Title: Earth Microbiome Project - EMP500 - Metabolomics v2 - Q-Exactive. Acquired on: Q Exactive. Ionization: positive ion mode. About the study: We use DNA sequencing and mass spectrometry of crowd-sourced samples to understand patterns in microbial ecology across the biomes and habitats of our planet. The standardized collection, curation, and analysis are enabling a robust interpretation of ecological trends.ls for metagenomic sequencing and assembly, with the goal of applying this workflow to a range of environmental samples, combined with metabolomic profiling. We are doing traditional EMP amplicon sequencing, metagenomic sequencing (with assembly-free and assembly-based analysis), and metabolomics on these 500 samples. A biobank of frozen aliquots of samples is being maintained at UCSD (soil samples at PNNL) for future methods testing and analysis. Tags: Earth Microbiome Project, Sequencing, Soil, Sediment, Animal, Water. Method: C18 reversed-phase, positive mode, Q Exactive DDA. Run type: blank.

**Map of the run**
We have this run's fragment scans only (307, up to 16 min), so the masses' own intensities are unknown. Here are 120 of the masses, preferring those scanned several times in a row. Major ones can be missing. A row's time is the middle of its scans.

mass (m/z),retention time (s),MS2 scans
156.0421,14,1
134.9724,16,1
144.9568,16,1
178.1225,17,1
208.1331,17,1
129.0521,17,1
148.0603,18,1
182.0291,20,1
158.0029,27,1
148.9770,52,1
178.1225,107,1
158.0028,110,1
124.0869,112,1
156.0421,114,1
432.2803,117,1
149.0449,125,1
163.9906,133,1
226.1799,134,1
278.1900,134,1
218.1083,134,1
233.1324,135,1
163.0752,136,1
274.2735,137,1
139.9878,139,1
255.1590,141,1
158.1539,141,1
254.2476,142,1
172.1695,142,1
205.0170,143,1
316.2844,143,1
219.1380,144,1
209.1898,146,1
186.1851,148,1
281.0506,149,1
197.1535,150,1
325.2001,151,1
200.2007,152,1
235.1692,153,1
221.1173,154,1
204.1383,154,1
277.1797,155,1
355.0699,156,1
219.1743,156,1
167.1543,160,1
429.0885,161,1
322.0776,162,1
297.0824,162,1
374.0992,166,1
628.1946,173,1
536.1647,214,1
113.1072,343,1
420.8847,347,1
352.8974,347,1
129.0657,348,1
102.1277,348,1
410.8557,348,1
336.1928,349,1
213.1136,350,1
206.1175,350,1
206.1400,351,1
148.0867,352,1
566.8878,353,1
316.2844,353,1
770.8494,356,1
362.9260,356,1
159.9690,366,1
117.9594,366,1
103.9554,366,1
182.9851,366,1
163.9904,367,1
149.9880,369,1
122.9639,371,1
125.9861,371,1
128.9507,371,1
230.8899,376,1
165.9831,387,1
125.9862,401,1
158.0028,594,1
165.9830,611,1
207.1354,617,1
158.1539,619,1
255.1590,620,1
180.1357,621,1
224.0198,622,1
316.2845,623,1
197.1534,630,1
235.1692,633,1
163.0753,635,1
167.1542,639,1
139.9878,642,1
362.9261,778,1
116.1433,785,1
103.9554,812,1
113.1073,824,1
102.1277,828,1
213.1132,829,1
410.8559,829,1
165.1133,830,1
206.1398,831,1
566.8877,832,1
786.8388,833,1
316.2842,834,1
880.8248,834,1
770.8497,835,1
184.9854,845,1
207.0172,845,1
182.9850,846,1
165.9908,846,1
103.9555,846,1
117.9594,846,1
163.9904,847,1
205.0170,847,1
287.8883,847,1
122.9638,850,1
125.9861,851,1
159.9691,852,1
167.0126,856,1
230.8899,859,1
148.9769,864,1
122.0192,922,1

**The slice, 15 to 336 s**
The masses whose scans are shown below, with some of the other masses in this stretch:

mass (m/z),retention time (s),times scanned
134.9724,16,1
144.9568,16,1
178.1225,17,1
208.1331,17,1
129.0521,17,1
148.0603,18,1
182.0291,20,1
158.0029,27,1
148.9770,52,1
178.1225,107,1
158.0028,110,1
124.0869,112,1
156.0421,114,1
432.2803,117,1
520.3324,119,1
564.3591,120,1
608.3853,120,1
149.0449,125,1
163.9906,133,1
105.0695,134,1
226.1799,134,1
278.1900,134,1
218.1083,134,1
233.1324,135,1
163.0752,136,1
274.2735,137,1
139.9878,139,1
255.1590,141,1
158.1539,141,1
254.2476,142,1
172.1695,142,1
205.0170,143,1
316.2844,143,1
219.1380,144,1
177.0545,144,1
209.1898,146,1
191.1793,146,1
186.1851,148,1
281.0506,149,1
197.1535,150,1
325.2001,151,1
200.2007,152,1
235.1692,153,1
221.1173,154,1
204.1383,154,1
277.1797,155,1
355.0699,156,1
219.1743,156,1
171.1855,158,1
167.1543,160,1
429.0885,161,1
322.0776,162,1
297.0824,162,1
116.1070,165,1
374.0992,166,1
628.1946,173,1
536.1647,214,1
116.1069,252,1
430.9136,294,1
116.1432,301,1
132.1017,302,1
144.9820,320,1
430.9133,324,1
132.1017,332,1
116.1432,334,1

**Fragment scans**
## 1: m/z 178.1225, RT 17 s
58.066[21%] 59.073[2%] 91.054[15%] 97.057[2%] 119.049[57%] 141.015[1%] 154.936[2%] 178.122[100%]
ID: Composition C11H16NO+; not identified further. Estimated probability 1.00. Likely class: Benzene and substituted derivatives.
Peak formulas, by exact mass:
- 178.122: C11H16NO+ precursor
- 119.049: C8H7O+
- 91.054: C7H7+
- 58.066: C3H8N+
Ranked candidates for C11H16NO [M]+:
- (3-formylphenyl)methyl-trimethylazanium, C[N+](C)(C)Cc1cccc(C=O)c1, p=18%
- (2-formylphenyl)methyl-trimethylazanium, C[N+](C)(C)Cc1ccccc1C=O, p=18%
- trimethyl(phenacyl)azanium, C[N+](C)(C)CC(=O)c1ccccc1, p=16%
- (4-formylphenyl)methyl-trimethylazanium, C[N+](C)(C)Cc1ccc(C=O)cc1, p=4%
- other, p=44%

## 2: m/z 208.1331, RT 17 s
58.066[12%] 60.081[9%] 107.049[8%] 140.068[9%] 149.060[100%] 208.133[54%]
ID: Composition C12H18NO2+; not identified further. Estimated probability 0.99.
Peak formulas, by exact mass:
- 208.133: C12H18NO2+ precursor
- 149.060: C9H9O2+
- 107.049: C7H7O+
- 60.081: C3H10N+
- 58.066: C3H8N+

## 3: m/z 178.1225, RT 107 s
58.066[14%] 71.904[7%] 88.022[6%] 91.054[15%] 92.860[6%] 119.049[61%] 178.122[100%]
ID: Composition C11H16NO+; not identified further. Estimated probability 1.00.
Peak formulas, by exact mass:
- 178.122: C11H16NO+ precursor
- 119.049: C8H7O+
- 91.054: C7H7+
- 58.066: C3H8N+
Ranked candidates for C11H16NO [M]+:
- (3-formylphenyl)methyl-trimethylazanium, C[N+](C)(C)Cc1cccc(C=O)c1, p=18%
- (2-formylphenyl)methyl-trimethylazanium, C[N+](C)(C)Cc1ccccc1C=O, p=18%
- trimethyl(phenacyl)azanium, C[N+](C)(C)CC(=O)c1ccccc1, p=16%
- (4-formylphenyl)methyl-trimethylazanium, C[N+](C)(C)Cc1ccc(C=O)cc1, p=4%
- other, p=44%

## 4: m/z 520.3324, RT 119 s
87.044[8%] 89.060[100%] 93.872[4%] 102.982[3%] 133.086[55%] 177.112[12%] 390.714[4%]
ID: undecaethylene glycol, OCCOCCOCCOCCOCCOCCOCCOCCOCCOCCOCCO; C22H46O12, [M+NH4]+. No standard was run. Estimated probability 0.95. Likely class: Organooxygen compounds.
Peak formulas, by exact mass:
- 177.112: C8H17O4+ from *CCOCCOCCOCCO
- 133.086: C6H13O3+ from *CCOCCOCCO
- 89.060: C4H9O2+ from *CCOCCO
- 87.044: C4H7O2+
Ranked candidates for C22H46O12 [M+NH4]+:
- undecaethylene glycol, OCCOCCOCCOCCOCCOCCOCCOCCOCCOCCOCCO, p=95%
- other, p=5%

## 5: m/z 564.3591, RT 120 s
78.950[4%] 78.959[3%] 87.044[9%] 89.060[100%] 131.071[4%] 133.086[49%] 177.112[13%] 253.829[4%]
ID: [M+NH4]+ of C24H50O13. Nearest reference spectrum dodecaethylene glycol, OCCOCCOCCOCCOCCOCCOCCOCCOCCOCCOCCOCCO; the fit is partial, so an isomer is as likely. Class: Organic oxygen compounds > Organooxygen compounds.
Peak formulas, by exact mass:
- 177.112: C8H17O4+
- 133.086: C6H13O3+
- 131.071: C6H11O3+
- 89.060: C4H9O2+
- 87.044: C4H7O2+

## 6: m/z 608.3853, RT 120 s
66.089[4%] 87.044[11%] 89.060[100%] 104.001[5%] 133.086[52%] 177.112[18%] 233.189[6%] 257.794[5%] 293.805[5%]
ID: HO-PEG13-OH, OCCOCCOCCOCCOCCOCCOCCOCCOCCOCCOCCOCCOCCO; C26H54O14, [M+NH4]+. No standard was run. Estimated probability 0.96. Likely class: Organooxygen compounds.
Peak formulas, by exact mass:
- 177.112: C8H17O4+ from *CCOCCOCCOCCO
- 133.086: C6H13O3+ from *CCOCCOCCO
- 89.060: C4H9O2+ from *CCOCCO
- 87.044: C4H7O2+
Ranked candidates for C26H54O14 [M+NH4]+:
- HO-PEG13-OH, OCCOCCOCCOCCOCCOCCOCCOCCOCCOCCOCCOCCOCCO, p=96%
- other, p=4%

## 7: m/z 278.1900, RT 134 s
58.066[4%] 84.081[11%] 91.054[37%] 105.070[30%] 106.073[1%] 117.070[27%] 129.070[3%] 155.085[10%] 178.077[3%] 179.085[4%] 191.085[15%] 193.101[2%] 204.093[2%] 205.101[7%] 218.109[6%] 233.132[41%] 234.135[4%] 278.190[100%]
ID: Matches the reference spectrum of Amitriptyline. Formula C20H23N, ion [M+H]+, structure CN(C)CCC=C1c2ccccc2CCc2ccccc21. Regioisomers cannot be ruled out by MS2. Class: Benzenoids / Dibenzocycloheptenes.
Peak formulas, by exact mass:
- 278.190: C20H24N+ precursor
- 233.132: C18H17+
- 218.109: C17H14+•
- 205.101: C16H13+ from *C=C1c2ccccc2CCc2ccccc21
- 193.101: C15H13+
- 191.085: C15H11+
- 179.085: C14H11+
- 155.085: C12H11+
- 129.070: C10H9+
- 117.070: C9H9+
- 105.070: C8H9+
- 91.054: C7H7+ benzyl/tropylium
- 84.081: C5H10N+
- 58.066: C3H8N+ dimethyliminium

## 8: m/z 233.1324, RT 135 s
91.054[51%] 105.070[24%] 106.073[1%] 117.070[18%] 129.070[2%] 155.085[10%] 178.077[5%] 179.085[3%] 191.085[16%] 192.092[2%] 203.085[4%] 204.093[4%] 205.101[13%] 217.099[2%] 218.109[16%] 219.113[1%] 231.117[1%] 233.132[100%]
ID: Composition C18H17+; not identified further. Estimated probability 1.00.
Peak formulas, by exact mass:
- 233.132: C18H17+ precursor
- 218.109: C17H14+•
- 205.101: C16H13+
- 203.085: C16H11+
- 191.085: C15H11+
- 179.085: C14H11+
- 155.085: C12H11+
- 129.070: C10H9+
- 117.070: C9H9+
- 105.070: C8H9+
- 91.054: C7H7+

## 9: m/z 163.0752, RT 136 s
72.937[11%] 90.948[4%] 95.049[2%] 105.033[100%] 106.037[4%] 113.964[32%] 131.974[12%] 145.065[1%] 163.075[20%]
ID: Composition C10H11O2+; not identified further. Estimated probability 0.92.
Peak formulas, by exact mass:
- 163.075: C10H11O2+ precursor
- 105.033: C7H5O+

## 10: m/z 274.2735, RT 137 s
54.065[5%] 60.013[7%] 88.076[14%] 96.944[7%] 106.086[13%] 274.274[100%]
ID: [M+H]+ of C16H35NO2; a weak lead is Lauryldiethanolamine, CCCCCCCCCCCCN(CCO)CCO or something close to it. Estimated probability 0.52.
Peak formulas, by exact mass:
- 274.274: C16H36NO2+ precursor
- 106.086: C4H12NO2+
- 88.076: C4H10NO+
Ranked candidates:
- Lauryldiethanolamine, CCCCCCCCCCCCN(CCO)CCO as [M+H]+, p=47%
- Palmitic acid, CCCCCCCCCCCCCCCC(=O)O as [M+NH4]+, p=36%
- other, p=17%

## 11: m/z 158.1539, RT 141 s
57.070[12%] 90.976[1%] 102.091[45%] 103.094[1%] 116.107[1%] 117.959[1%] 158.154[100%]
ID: C9H20NO+; most likely C9H19NO as [M+H]+. No structure assigned. Estimated probability 0.98.
Peak formulas, by exact mass:
- 158.154: C9H20NO+ precursor
- 102.091: C5H12NO+
- 57.070: C4H9+

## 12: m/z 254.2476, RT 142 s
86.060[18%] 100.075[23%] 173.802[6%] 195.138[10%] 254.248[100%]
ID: Composition C16H32NO+; not identified further. Estimated probability 0.95.
Peak formulas, by exact mass:
- 254.248: C16H32NO+ precursor
- 100.075: C5H10NO+
- 86.060: C4H8NO+

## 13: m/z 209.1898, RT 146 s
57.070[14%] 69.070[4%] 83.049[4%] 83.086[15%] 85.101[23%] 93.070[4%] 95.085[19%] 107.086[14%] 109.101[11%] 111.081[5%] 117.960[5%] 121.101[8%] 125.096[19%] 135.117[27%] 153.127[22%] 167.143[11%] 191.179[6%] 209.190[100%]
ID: Composition C14H25O+; not identified further. Estimated probability 1.00.
Peak formulas, by exact mass:
- 209.190: C14H25O+ precursor
- 191.179: C14H23+
- 167.143: C11H19O+
- 153.127: C10H17O+
- 135.117: C10H15+
- 125.096: C8H13O+
- 121.101: C9H13+
- 111.081: C7H11O+
- 109.101: C8H13+
- 107.086: C8H11+
- 95.085: C7H11+
- 93.070: C7H9+
- 85.101: C6H13+
- 83.086: C6H11+
- 83.049: C5H7O+
- 69.070: C5H9+
- 57.070: C4H9+

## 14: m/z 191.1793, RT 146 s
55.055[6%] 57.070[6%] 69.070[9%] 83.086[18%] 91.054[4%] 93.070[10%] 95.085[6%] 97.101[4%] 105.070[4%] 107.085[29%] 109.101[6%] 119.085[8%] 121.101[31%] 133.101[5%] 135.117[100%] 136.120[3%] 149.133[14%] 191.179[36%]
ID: Composition C14H23+; not identified further. Estimated probability 1.00.
Peak formulas, by exact mass:
- 191.179: C14H23+ precursor
- 149.133: C11H17+
- 135.117: C10H15+
- 133.101: C10H13+
- 121.101: C9H13+
- 119.085: C9H11+
- 109.101: C8H13+
- 107.085: C8H11+
- 105.070: C8H9+
- 95.085: C7H11+
- 93.070: C7H9+
- 91.054: C7H7+
- 83.086: C6H11+
- 69.070: C5H9+
- 57.070: C4H9+
- 55.055: C4H7+

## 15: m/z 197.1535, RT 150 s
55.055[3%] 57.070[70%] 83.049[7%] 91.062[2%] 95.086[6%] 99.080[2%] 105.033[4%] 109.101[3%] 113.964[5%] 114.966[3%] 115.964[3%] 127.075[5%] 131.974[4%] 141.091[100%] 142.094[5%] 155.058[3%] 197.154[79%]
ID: C12H21O2+; most likely C12H20O2 as [M+H]+. No structure assigned. Estimated probability 0.96.
Peak formulas, by exact mass:
- 197.154: C12H21O2+ precursor
- 141.091: C8H13O2+
- 127.075: C7H11O2+
- 95.086: C7H11+
- 83.049: C5H7O+
- 57.070: C4H9+
Ranked candidates for C12H20O2 [M+H]+:
- 2-tert-butyl-5,5-dimethylcyclohexane-1,3-dione, CC1(C)CC(=O)C(C(C)(C)C)C(=O)C1, p=27%
- 5,5-dimethyl-3-(2-methylpropoxy)cyclohex-2-en-1-one, CC(C)COC1=CC(=O)CC(C)(C)C1, p=6%
- other, p=67%

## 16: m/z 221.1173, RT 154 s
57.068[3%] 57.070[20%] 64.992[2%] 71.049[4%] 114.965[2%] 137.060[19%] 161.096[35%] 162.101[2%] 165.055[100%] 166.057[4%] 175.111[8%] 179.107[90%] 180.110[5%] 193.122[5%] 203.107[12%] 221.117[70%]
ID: Composition C13H17O3+; not identified further. Estimated probability 1.00.
Peak formulas, by exact mass:
- 221.117: C13H17O3+ precursor
- 203.107: C13H15O2+
- 193.122: C12H17O2+
- 179.107: C11H15O2+
- 175.111: C12H15O+
- 165.055: C9H9O3+
- 161.096: C11H13O+
- 137.060: C8H9O2+
- 71.049: C4H7O+
- 57.070: C4H9+

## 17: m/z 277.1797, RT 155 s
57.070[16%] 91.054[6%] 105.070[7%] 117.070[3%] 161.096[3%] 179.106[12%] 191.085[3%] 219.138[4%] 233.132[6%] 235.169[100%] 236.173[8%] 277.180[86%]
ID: Composition C17H25O3+; not identified further. Estimated probability 1.00.
Peak formulas, by exact mass:
- 277.180: C17H25O3+ precursor
- 235.169: C15H23O2+
- 179.106: C11H15O2+
- 105.070: C8H9+
- 91.054: C7H7+
- 57.070: C4H9+

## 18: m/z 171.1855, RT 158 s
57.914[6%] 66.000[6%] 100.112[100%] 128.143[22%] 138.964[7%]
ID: C10H23N2+; most likely C10H22N2 as [M+H]+. No structure assigned. Estimated probability 0.91.
Peak formulas, by exact mass:
- 128.143: C8H18N+
- 100.112: C6H14N+

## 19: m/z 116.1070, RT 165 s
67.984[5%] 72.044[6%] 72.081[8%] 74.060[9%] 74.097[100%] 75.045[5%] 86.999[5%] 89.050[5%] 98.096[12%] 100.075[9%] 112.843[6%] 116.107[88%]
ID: Composition C6H14NO+; not identified further. Estimated probability 1.00.
Peak formulas, by exact mass:
- 116.107: C6H14NO+ precursor
- 100.075: C5H10NO+
- 98.096: C6H12N+
- 74.097: C4H12N+
- 74.060: C3H8NO+
- 72.081: C4H10N+
- 72.044: C3H6NO+

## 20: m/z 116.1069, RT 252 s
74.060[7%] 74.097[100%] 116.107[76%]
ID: Composition C6H14NO+; not identified further. Estimated probability 1.00. Likely class: Carboxylic acids and derivatives.
Peak formulas, by exact mass:
- 116.107: C6H14NO+ precursor
- 74.097: C4H12N+
- 74.060: C3H8NO+

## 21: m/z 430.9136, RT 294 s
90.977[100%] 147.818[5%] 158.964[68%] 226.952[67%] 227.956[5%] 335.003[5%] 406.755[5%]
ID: Likely salt cluster ion. Estimated probability 0.84.

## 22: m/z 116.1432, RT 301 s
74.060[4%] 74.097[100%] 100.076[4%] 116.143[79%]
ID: C7H18N+; most likely C7H17N as [M+H]+. No structure assigned. Estimated probability 0.96. Likely class: Organonitrogen compounds.
Peak formulas, by exact mass:
- 116.143: C7H18N+ precursor
- 74.097: C4H12N+
Ranked candidates for C7H17N [M+H]+:
- CCCN(CC)CC, p=26%
- Heptylamine, CCCCCCCN, p=8%
- N-methyl-N-propan-2-ylpropan-2-amine, CC(C)N(C)C(C)C, p=4%
- N-methyl-N-propan-2-ylpropan-1-amine, CCCN(C)C(C)C, p=3%
- other, p=59%

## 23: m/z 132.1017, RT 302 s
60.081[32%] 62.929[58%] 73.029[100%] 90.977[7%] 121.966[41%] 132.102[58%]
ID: C6H14NO2+; most likely C6H14NO2 as [M]+. No structure assigned. Estimated probability 0.80.
Peak formulas, by exact mass:
- 132.102: C6H14NO2+ precursor
- 73.029: C3H5O2+
- 60.081: C3H10N+
Ranked candidates:
- 2-formyloxyethyl(trimethyl)azanium, C[N+](C)(C)CCOC=O as [M]+, p=28%
- Beta-alanine betaine, C[N+](C)(C)CCC(=O)[O-] as [M+H]+, p=11%
- other, p=61%

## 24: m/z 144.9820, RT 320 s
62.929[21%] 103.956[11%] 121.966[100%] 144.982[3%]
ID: Likely inorganic or metal-containing ion. Estimated probability 0.80.

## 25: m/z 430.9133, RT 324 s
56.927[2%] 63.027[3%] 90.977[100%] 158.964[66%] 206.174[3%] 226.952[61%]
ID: Likely salt cluster ion. Estimated probability 0.84.

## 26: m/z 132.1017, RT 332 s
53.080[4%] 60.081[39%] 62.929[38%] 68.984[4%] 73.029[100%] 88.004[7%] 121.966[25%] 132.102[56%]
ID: C6H14NO2+; most likely C6H14NO2 as [M]+. No structure assigned. Estimated probability 0.80. Likely class: Organonitrogen compounds.
Peak formulas, by exact mass:
- 132.102: C6H14NO2+ precursor
- 73.029: C3H5O2+
- 60.081: C3H10N+
Ranked candidates:
- 2-formyloxyethyl(trimethyl)azanium, C[N+](C)(C)CCOC=O as [M]+, p=28%
- Beta-alanine betaine, C[N+](C)(C)CCC(=O)[O-] as [M+H]+, p=11%
- other, p=61%

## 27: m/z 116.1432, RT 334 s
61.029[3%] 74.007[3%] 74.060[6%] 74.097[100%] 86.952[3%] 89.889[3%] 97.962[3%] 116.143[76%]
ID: C7H18N+; most likely C7H17N as [M+H]+. No structure assigned. Estimated probability 0.95.
Peak formulas, by exact mass:
- 116.143: C7H18N+ precursor
- 74.097: C4H12N+

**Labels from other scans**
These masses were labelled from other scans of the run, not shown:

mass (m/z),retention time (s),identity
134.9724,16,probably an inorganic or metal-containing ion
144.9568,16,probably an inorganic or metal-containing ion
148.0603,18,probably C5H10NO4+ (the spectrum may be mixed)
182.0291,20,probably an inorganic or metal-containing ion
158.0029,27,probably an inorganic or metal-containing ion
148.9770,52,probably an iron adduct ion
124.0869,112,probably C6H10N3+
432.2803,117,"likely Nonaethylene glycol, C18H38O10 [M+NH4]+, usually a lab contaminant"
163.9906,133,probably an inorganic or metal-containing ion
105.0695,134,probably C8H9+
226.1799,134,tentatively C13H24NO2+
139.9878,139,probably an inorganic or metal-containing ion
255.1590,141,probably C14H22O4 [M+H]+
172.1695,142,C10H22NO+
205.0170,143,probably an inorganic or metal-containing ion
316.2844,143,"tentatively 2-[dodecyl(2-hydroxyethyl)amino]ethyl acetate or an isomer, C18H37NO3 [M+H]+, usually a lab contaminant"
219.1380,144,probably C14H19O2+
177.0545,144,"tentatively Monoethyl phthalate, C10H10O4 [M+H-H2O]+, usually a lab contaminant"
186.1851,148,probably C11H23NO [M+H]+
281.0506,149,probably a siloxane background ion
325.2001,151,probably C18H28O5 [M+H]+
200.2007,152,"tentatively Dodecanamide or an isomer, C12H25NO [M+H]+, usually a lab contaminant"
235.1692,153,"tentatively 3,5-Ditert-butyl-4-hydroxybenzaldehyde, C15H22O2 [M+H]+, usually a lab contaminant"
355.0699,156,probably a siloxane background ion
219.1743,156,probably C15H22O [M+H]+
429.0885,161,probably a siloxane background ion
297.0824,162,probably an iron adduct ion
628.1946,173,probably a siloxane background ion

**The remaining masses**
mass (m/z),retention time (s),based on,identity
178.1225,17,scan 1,C11H16NO+
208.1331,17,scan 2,C12H18NO2+
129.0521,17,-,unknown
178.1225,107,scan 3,C11H16NO+
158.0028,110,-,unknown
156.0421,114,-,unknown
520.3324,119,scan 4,"undecaethylene glycol, C22H46O12 [M+NH4]+, usually a lab contaminant"
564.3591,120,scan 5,"tentatively dodecaethylene glycol or an isomer, C24H50O13 [M+NH4]+, usually a lab contaminant"
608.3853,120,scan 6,"HO-PEG13-OH, C26H54O14 [M+NH4]+, usually a lab contaminant"
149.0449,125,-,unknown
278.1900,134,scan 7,"putatively Amitriptyline, C20H23N [M+H]+"
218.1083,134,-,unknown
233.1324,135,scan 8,C18H17+
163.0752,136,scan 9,C10H11O2+
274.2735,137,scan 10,"tentatively Lauryldiethanolamine or an isomer, C16H35NO2 [M+H]+, usually a lab contaminant"
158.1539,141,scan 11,probably C9H19NO [M+H]+
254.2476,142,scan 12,C16H32NO+
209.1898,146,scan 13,C14H25O+
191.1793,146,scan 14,C14H23+
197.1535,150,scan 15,probably C12H20O2 [M+H]+
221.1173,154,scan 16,C13H17O3+
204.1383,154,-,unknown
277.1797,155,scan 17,C17H25O3+
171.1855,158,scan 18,probably C10H22N2 [M+H]+
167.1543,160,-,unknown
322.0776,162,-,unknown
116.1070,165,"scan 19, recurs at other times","C6H14NO+ (perhaps background, or a peak's tail)"
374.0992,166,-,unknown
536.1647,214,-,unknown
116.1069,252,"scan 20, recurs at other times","C6H14NO+ (perhaps background, or a peak's tail)"
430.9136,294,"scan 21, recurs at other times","probably a salt cluster ion (perhaps background, or a peak's tail)"
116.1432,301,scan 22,probably C7H17N [M+H]+
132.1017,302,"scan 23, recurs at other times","probably C6H14NO2 [M]+ (perhaps background, or a peak's tail)"
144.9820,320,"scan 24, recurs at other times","probably an inorganic or metal-containing ion (perhaps background, or a peak's tail)"
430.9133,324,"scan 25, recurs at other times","probably a salt cluster ion (perhaps background, or a peak's tail)"
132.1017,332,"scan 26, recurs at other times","probably C6H14NO2 [M]+ (perhaps background, or a peak's tail)"
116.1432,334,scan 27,probably C7H17N [M+H]+